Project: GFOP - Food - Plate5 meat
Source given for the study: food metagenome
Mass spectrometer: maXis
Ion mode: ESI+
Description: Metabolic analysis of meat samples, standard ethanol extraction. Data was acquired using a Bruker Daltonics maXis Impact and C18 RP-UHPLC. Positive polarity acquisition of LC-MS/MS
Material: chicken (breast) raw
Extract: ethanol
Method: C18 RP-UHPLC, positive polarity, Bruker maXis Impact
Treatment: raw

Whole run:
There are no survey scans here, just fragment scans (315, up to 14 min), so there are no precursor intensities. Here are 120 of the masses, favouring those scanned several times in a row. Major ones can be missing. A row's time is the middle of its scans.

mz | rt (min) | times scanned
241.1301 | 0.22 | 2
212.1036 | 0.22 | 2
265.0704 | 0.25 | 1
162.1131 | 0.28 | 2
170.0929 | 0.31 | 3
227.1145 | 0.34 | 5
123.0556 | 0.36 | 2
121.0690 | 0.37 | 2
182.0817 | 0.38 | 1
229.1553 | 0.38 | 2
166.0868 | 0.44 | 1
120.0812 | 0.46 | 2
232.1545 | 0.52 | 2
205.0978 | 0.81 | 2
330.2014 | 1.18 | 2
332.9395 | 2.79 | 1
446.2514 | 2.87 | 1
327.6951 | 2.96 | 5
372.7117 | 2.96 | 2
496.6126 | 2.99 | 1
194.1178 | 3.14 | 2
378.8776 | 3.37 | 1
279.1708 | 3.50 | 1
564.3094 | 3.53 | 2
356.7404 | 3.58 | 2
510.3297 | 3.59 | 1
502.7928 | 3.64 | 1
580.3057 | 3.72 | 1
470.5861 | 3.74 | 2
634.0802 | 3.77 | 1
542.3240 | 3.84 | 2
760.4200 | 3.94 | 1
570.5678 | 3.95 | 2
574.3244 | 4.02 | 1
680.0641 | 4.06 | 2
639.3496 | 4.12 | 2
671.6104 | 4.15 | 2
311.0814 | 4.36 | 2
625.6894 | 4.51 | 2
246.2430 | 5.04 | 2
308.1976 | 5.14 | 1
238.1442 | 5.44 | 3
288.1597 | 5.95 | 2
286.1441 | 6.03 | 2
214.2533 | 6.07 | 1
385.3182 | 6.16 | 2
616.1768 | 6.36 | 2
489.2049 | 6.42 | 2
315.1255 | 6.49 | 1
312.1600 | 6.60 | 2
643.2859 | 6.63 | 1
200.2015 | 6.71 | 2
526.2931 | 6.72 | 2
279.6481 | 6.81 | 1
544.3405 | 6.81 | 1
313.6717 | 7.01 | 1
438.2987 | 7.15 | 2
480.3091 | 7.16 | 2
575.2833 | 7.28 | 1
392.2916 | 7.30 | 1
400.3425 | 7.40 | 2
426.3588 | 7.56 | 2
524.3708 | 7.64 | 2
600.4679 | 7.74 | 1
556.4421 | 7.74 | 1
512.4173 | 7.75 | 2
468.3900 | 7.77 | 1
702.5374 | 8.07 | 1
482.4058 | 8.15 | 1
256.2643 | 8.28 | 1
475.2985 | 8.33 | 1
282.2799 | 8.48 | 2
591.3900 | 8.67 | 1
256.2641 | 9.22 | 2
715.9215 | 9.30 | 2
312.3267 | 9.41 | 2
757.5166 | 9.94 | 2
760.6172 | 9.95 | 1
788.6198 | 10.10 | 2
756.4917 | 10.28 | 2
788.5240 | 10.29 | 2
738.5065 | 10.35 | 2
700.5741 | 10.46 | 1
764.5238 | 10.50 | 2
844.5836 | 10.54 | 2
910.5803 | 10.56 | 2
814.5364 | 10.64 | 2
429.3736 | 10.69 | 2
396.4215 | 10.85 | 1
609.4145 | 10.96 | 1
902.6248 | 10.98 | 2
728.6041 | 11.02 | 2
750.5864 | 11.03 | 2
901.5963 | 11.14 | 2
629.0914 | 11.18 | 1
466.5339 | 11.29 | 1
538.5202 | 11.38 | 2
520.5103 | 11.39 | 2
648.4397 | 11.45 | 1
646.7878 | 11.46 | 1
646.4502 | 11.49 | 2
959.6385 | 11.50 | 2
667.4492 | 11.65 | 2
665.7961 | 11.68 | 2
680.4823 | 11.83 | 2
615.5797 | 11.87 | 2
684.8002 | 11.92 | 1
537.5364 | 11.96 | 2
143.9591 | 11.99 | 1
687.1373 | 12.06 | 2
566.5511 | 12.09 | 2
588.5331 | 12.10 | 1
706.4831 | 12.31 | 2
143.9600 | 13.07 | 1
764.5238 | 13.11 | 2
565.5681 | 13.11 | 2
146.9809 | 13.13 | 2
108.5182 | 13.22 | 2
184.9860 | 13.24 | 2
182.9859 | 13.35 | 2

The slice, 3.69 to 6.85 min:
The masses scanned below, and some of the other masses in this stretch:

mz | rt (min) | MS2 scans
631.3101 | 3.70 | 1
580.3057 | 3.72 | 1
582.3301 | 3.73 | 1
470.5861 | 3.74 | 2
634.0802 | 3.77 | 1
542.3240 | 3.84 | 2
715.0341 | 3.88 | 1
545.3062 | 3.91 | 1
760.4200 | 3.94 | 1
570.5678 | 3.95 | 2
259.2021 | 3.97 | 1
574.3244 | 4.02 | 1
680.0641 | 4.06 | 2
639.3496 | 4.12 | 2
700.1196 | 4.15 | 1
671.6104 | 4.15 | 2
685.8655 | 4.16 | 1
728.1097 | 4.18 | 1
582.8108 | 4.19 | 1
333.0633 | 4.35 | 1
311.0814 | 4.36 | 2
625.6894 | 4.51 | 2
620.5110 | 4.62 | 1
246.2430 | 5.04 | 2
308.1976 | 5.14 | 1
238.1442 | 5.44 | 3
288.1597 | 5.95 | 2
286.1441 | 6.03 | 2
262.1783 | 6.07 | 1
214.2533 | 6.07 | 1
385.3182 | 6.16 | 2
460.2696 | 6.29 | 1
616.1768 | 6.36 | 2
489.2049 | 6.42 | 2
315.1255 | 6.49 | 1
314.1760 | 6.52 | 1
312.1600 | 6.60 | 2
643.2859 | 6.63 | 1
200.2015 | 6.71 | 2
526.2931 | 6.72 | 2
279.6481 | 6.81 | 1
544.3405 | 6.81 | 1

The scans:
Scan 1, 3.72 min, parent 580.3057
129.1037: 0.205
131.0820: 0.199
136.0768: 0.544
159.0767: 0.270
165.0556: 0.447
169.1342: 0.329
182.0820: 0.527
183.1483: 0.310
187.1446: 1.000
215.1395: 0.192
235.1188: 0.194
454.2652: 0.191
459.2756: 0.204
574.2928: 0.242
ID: Low-mass fragments fit 159.0767 C6H11N2O3+, 136.0768 C8H10NO+, 131.0820 C5H11N2O2+. Commonly read as 136.0768 (tyrosine immonium), though other structures fit.

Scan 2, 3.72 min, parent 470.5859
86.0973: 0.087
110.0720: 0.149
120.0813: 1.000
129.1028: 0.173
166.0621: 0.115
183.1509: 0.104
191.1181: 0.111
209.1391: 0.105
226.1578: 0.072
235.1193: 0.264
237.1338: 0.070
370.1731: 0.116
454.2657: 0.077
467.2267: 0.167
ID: Low-mass fragments fit 120.0813 C8H10N+, 86.0973 C5H12N+. Commonly read as 120.0813 (phenylalanine immonium), though other structures fit.

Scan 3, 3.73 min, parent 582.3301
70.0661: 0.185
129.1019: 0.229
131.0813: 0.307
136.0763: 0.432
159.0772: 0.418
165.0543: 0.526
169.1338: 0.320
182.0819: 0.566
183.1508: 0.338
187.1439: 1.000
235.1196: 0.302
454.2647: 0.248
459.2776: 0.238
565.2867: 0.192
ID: Low-mass fragments fit 136.0763 C8H10NO+, 131.0813 C5H11N2O2+, 70.0661 C4H8N+. Commonly read as 136.0763 (tyrosine immonium), 70.0661 (proline immonium), though other structures fit.

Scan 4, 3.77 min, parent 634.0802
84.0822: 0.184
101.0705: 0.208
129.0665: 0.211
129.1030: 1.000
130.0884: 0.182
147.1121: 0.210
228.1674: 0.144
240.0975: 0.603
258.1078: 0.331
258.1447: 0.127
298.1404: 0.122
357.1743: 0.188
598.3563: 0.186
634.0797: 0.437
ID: Low-mass fragments fit 129.1030 C6H13N2O+, 101.0705 C4H9N2O+.

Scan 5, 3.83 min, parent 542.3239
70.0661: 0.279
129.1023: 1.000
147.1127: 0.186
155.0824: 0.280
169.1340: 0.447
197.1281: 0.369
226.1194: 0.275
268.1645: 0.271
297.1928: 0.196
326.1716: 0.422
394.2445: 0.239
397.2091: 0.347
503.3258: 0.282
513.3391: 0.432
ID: Low-mass fragments fit 147.1127 C6H15N2O2+, 70.0661 C4H8N+. Commonly read as 70.0661 (proline immonium), though other structures fit.

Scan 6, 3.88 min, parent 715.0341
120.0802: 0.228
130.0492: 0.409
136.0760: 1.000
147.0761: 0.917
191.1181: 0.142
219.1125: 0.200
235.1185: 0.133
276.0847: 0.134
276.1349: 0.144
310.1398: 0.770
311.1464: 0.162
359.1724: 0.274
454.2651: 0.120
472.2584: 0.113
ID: Low-mass fragments fit 147.0761 C5H11N2O3+.

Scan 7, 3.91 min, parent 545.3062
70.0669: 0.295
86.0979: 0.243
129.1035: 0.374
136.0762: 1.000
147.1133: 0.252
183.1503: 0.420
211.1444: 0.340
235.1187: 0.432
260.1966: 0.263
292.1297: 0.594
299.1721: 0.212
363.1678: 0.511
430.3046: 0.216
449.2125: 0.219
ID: Low-mass fragments fit 147.1133 C6H15N2O2+, 129.1035 C6H13N2O+.

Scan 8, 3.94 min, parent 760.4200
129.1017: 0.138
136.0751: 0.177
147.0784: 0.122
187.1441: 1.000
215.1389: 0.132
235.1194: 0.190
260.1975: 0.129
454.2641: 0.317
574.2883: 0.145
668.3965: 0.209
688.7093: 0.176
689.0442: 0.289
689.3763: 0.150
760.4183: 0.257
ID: No confident match or formula.

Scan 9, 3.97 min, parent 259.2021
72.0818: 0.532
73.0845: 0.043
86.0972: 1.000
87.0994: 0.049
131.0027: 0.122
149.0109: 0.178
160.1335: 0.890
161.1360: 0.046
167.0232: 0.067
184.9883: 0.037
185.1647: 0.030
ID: Ion C13H27N2O3+, likely [M+H]+ of C13H26N2O3; structure open. Likely class: Carboxylic acids and derivatives.
Candidates for C13H26N2O3 [M+H]+, with the chance of each:
- CCOC(=O)C(NC(=O)C(N)C(C)C)C(C)CC (in silico) (0.13)
- none of these (0.87)

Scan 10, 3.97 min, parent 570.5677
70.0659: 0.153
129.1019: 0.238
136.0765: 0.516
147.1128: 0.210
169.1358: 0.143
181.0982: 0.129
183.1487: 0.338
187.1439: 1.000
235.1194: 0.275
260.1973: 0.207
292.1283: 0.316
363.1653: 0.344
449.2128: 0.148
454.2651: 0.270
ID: Low-mass fragments fit 147.1128 C6H15N2O2+, 136.0765 C8H10NO+, 70.0659 C4H8N+. Commonly read as 136.0765 (tyrosine immonium), 70.0659 (proline immonium), though other structures fit.

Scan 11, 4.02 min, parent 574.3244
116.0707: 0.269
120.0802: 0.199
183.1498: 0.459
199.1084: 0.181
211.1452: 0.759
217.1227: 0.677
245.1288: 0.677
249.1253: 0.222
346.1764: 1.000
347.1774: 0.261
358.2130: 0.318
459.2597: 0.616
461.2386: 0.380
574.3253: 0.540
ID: Best ion formula, uncertain: C29H44N5O7+.

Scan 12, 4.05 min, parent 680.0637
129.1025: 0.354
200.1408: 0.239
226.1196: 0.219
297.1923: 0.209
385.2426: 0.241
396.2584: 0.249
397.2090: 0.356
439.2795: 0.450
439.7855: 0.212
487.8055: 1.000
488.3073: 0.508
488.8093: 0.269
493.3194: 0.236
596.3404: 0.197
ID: No annotation.

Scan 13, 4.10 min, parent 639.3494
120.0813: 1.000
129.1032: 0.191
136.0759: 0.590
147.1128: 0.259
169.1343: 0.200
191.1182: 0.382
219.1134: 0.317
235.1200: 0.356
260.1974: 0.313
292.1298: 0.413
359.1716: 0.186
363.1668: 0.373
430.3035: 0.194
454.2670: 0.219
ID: Low-mass fragments fit 147.1128 C6H15N2O2+, 129.1032 C6H13N2O+, 120.0813 C8H10N+. Commonly read as 120.0813 (phenylalanine immonium), though other structures fit.

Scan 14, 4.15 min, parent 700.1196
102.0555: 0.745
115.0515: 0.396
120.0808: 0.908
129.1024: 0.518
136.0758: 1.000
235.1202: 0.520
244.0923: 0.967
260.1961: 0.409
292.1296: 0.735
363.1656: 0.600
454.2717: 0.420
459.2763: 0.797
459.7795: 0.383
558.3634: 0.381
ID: Low-mass fragments fit 120.0808 C8H10N+, 102.0555 C4H8NO2+. Commonly read as 120.0808 (phenylalanine immonium), though other structures fit.

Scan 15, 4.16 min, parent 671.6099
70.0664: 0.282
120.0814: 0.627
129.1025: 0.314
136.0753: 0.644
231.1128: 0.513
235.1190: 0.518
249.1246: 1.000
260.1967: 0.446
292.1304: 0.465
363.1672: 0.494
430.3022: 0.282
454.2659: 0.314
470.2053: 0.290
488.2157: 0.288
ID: Low-mass fragments fit 120.0814 C8H10N+. Commonly read as 120.0814 (phenylalanine immonium), though other structures fit.

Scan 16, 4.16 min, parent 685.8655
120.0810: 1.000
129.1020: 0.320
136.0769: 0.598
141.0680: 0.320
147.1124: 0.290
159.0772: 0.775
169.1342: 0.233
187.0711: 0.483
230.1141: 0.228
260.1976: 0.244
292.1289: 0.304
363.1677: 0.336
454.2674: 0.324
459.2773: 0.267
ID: Low-mass fragments fit 147.1124 C6H15N2O2+, 136.0769 C8H10NO+, 120.0810 C8H10N+. Commonly read as 136.0769 (tyrosine immonium), 120.0810 (phenylalanine immonium), though other structures fit.

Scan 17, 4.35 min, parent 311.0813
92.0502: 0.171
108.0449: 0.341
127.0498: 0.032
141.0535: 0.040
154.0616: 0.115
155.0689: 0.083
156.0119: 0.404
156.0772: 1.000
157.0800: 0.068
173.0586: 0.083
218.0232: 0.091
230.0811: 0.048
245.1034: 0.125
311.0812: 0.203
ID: Likely Sulfadimethoxine, COc1cc(NS(=O)(=O)c2ccc(N)cc2)nc(OC)n1 (C12H14N4O4S, [M+H]+). Likely class: Benzene and substituted derivatives.
Candidates for C12H14N4O4S [M+H]+, with the chance of each:
- Sulfadimethoxine, COc1cc(NS(=O)(=O)c2ccc(N)cc2)nc(OC)n1 (0.79)
- sulphamoprine, COc1cc(OC)nc(NS(=O)(=O)c2ccc(N)cc2)n1 (0.09)
- Sulfadoxine, COc1ncnc(NS(=O)(=O)c2ccc(N)cc2)c1OC (0.05)
- none of these (0.07)

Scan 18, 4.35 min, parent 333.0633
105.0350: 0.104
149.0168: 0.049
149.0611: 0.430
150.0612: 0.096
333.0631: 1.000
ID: Elutes with scan 17, and together they fit one molecule, C12H14N4O4S, as [M+H]+ there and [M+Na]+ here. Likely Sulfadimethoxine, COc1cc(NS(=O)(=O)c2ccc(N)cc2)nc(OC)n1 (C12H14N4O4S, [M+Na]+). Another ion of the same compound would help confirm this.

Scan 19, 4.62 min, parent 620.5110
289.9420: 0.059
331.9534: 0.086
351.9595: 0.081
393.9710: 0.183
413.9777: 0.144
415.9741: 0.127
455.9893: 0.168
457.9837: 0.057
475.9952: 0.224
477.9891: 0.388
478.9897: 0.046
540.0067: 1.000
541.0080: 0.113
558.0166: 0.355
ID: Likely inorganic or metal-containing ion.

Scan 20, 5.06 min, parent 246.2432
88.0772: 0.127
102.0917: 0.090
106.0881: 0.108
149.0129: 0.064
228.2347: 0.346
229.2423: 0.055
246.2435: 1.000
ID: Ion formula C14H32NO2+; adduct and structure open. This scan alone may not settle the call.

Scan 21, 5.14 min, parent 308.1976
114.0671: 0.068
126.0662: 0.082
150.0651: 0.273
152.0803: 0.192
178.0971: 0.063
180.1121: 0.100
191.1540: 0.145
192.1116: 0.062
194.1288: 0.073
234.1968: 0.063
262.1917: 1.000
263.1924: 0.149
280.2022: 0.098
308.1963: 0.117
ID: Ion C16H26N3O3+, likely [M+H]+ of C16H25N3O3; structure open.

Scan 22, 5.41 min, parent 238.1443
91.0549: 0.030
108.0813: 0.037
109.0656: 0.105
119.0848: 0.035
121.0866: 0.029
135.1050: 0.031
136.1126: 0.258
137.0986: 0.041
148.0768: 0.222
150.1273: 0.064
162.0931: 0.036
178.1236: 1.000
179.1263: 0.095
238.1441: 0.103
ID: Ion C13H20NO3+, likely [M+H]+ of C13H19NO3; structure open.

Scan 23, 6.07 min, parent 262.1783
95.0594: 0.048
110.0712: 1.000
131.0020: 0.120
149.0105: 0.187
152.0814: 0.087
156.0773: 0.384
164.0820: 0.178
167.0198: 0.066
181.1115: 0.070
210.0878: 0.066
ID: No confident match or formula.

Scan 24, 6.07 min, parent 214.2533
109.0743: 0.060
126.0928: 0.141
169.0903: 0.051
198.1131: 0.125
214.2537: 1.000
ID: Ion formula C14H32N+; adduct and structure open.

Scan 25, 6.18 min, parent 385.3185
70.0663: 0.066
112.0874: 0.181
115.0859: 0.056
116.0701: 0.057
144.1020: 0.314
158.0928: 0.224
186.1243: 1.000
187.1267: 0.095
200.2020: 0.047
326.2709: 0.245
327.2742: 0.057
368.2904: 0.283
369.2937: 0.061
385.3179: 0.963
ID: [M+H]+ of C20H40N4O3; probably Ethyl lauroyl arginate, CCCCCCCCCCCC(=O)NC(CCCN=C(N)N)C(=O)OCC or a near isomer.

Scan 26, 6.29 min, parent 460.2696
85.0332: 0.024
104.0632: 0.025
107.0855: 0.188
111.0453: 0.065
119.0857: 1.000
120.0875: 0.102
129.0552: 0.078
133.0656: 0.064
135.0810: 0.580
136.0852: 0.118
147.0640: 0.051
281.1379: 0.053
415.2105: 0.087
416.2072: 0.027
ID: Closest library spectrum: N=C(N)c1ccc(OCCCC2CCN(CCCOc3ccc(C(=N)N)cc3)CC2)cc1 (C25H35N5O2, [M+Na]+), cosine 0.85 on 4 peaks; too weak to name it. Low-mass fragments fit 129.0552 C6H9O3+, 119.0857 C9H11+, 111.0453 C6H7O2+, 107.0855 C8H11+.

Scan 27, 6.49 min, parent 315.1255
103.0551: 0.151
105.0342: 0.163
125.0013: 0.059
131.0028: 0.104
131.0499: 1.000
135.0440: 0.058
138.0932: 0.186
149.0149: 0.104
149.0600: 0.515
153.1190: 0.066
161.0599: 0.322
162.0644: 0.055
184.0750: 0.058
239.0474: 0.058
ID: [M+H]+ of C18H18O5; best candidate, uncertain: Diethylene glycol dibenzoate, O=C(OCCOCCOC(=O)c1ccccc1)c1ccccc1. This scan alone may not settle the call.
Candidates for C18H18O5 [M+H]+, with the chance of each:
- Diethylene glycol dibenzoate, O=C(OCCOCCOC(=O)c1ccccc1)c1ccccc1 (0.66)
- none of these (0.34)

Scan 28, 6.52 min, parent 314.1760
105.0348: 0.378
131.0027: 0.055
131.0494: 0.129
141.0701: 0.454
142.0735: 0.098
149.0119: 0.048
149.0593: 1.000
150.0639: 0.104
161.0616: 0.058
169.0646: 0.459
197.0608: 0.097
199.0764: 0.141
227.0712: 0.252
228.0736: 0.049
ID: Ion formula C19H24NO3+; adduct and structure open. Likely class: Benzodioxoles. This scan alone may not settle the call.

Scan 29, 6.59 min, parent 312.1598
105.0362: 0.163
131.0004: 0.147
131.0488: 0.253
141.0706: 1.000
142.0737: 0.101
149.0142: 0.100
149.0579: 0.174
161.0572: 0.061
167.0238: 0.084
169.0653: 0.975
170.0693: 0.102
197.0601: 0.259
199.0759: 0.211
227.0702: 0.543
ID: Ion formula C19H22NO3+; adduct and structure open.

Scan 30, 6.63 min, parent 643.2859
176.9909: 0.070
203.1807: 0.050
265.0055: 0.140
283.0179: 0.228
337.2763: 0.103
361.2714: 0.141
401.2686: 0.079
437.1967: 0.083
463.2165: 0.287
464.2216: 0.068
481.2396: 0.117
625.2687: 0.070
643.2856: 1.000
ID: Ion formula C29H49NaO12P+; adduct and structure open.

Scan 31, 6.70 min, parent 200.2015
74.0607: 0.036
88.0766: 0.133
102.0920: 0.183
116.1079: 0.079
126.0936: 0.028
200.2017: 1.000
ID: Tentatively Dodecanamide, CCCCCCCCCCCC(N)=O or a related isomer (C12H25NO, [M+H]+).

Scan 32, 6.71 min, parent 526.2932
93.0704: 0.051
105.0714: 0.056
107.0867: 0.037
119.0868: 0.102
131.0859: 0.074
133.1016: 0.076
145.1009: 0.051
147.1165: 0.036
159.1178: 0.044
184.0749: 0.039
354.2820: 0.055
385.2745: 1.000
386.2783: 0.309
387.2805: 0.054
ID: Fragments are those of a lysophosphatidylethanolamine. Mass fits LPE 22:6, C27H44NO7P, as [M+H]+.

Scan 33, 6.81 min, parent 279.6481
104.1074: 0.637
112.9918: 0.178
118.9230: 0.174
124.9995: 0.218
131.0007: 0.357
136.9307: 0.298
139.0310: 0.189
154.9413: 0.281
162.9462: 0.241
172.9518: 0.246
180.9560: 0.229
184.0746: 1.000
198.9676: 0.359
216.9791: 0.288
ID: No annotation.

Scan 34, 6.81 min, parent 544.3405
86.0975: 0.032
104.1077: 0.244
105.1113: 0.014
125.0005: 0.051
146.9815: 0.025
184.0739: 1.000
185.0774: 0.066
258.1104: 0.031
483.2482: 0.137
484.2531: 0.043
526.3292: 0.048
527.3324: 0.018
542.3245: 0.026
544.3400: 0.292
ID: A weak lead: LPC 20:4, C28H50NO7P, [M+H]+.

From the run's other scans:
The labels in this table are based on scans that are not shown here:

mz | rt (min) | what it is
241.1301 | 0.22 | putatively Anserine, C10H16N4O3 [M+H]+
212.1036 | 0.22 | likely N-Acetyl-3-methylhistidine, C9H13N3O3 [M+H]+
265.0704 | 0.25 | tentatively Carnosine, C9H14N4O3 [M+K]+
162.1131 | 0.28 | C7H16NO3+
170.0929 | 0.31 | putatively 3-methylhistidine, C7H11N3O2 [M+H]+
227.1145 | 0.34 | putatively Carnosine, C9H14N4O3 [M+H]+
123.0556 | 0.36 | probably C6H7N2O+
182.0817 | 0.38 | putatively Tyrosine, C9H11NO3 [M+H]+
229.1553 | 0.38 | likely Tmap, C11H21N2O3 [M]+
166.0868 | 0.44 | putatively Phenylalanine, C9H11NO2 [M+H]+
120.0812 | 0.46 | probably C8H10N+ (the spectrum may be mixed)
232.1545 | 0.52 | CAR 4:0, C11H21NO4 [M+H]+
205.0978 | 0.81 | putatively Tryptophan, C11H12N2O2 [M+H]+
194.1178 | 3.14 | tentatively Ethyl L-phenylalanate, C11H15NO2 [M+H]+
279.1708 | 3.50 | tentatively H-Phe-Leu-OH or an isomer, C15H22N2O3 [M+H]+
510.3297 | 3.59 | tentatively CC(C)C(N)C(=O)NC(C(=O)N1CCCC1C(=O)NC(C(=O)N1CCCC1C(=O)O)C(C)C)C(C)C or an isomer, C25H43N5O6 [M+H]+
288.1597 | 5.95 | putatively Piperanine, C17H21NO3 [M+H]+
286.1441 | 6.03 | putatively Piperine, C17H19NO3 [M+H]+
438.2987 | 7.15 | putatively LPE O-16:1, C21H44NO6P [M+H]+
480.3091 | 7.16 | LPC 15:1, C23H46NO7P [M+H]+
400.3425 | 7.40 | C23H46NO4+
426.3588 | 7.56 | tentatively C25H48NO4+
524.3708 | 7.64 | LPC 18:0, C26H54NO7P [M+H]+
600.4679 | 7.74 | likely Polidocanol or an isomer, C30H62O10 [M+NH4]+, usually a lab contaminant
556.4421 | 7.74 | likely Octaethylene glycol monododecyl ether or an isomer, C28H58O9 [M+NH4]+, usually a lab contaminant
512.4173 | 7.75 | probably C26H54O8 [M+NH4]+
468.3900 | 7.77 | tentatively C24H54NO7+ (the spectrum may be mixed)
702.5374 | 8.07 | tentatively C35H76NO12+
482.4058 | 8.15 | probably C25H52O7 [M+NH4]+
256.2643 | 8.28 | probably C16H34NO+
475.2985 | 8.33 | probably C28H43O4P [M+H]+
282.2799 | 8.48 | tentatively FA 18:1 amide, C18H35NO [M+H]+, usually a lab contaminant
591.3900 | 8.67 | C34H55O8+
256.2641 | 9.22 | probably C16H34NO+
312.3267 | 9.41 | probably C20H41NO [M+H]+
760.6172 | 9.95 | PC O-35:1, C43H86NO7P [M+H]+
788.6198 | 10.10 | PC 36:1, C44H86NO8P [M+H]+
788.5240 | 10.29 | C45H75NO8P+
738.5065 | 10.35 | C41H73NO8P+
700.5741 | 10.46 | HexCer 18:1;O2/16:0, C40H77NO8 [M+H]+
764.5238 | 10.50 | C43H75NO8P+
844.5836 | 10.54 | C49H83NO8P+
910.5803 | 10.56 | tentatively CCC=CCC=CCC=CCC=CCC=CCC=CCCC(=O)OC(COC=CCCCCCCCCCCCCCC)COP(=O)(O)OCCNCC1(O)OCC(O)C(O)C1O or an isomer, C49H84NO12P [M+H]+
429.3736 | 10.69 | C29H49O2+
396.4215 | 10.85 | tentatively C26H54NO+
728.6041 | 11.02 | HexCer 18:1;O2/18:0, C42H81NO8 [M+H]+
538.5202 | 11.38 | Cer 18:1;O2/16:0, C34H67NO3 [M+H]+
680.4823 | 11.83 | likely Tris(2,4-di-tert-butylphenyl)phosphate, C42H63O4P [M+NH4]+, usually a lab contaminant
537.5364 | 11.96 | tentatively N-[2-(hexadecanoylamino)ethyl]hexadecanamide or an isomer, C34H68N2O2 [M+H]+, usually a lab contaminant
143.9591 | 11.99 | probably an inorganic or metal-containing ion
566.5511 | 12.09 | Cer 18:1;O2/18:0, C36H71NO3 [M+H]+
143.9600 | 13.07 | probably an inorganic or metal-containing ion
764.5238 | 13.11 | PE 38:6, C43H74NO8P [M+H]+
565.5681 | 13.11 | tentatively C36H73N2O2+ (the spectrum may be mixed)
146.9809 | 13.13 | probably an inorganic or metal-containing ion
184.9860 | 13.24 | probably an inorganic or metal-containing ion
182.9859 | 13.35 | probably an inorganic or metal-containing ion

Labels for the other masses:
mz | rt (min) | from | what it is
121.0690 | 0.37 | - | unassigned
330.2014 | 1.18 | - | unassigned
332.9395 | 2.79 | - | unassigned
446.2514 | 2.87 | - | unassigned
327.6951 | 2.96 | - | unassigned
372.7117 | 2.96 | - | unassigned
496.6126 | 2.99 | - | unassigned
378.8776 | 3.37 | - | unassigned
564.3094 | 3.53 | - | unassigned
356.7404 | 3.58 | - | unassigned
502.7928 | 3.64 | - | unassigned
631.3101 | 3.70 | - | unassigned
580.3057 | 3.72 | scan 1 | unassigned
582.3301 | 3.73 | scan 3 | unassigned
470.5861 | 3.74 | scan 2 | unassigned
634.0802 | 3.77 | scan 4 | unassigned
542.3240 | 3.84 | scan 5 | unassigned
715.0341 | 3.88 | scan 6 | unassigned
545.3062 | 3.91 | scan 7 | unassigned
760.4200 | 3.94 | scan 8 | unassigned
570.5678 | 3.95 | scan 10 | unassigned
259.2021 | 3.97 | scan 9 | probably C13H26N2O3 [M+H]+
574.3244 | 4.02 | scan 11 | tentatively C29H44N5O7+
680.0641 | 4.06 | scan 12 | unassigned
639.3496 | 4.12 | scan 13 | unassigned
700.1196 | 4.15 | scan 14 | unassigned
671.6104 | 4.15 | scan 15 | unassigned
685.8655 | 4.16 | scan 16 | unassigned
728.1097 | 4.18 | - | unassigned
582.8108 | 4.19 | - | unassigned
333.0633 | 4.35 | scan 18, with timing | probably [M+Na]+ of the molecule that gives 311.0814 (likely Sulfadimethoxine), often an added standard
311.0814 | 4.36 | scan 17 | likely Sulfadimethoxine, C12H14N4O4S [M+H]+, often an added standard
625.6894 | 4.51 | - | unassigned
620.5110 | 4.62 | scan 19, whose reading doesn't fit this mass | unassigned
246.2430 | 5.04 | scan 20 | probably C14H32NO2+
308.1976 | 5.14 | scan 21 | probably C16H25N3O3 [M+H]+
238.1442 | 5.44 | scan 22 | probably C13H19NO3 [M+H]+
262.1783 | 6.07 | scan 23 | unassigned
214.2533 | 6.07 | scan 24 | probably C14H32N+
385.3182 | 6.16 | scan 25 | likely Ethyl lauroyl arginate or an isomer, C20H40N4O3 [M+H]+
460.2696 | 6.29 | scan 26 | unassigned
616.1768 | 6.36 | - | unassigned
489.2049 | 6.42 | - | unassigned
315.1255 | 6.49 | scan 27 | tentatively Diethylene glycol dibenzoate, C18H18O5 [M+H]+, usually a lab contaminant
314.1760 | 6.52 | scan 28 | probably C19H24NO3+
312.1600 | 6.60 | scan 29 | C19H22NO3+
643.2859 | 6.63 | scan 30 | C29H49NaO12P+
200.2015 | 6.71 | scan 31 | tentatively Dodecanamide or an isomer, C12H25NO [M+H]+, usually a lab contaminant
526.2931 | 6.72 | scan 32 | LPE 22:6, C27H44NO7P [M+H]+
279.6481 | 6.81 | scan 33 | unassigned
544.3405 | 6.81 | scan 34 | tentatively LPC 20:4, C28H50NO7P [M+H]+
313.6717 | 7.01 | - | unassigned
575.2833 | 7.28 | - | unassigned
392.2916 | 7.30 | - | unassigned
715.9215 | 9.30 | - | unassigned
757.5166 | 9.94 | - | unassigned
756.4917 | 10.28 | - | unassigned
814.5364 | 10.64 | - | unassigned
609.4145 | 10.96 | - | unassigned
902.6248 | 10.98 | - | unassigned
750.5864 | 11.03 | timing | probably [M+Na]+ of the molecule that gives 728.6041 (HexCer 18:1;O2/18:0)
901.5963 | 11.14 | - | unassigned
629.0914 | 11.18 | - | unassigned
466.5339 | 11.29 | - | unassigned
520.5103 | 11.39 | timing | probably [M+H-H2O]+ of the molecule that gives 538.5202 (Cer 18:1;O2/16:0)
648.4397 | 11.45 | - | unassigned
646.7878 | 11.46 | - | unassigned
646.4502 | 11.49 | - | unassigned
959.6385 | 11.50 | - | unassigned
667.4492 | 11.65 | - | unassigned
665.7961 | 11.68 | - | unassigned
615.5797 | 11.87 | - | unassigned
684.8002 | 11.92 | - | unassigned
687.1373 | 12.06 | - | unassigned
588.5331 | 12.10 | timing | probably [M+Na]+ of the molecule that gives 566.5511 (Cer 18:1;O2/18:0)
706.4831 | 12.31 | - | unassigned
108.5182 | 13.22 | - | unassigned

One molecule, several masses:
- At 4.36 min, 2 masses probably come from one molecule, likely Sulfadimethoxine (C12H14N4O4S), often an added standard: 311.0814 [M+H]+ and 333.0633 [M+Na]+.
- At 11.02 min, 2 masses probably come from one molecule, HexCer 18:1;O2/18:0 (C42H81NO8): 728.6041 [M+H]+ and 750.5864 [M+Na]+.
- At 11.38 min, 2 masses probably come from one molecule, Cer 18:1;O2/16:0 (C34H67NO3): 538.5202 [M+H]+ and 520.5103 [M+H-H2O]+.
- At 12.09 min, 2 masses probably come from one molecule, Cer 18:1;O2/18:0 (C36H71NO3): 566.5511 [M+H]+ and 588.5331 [M+Na]+.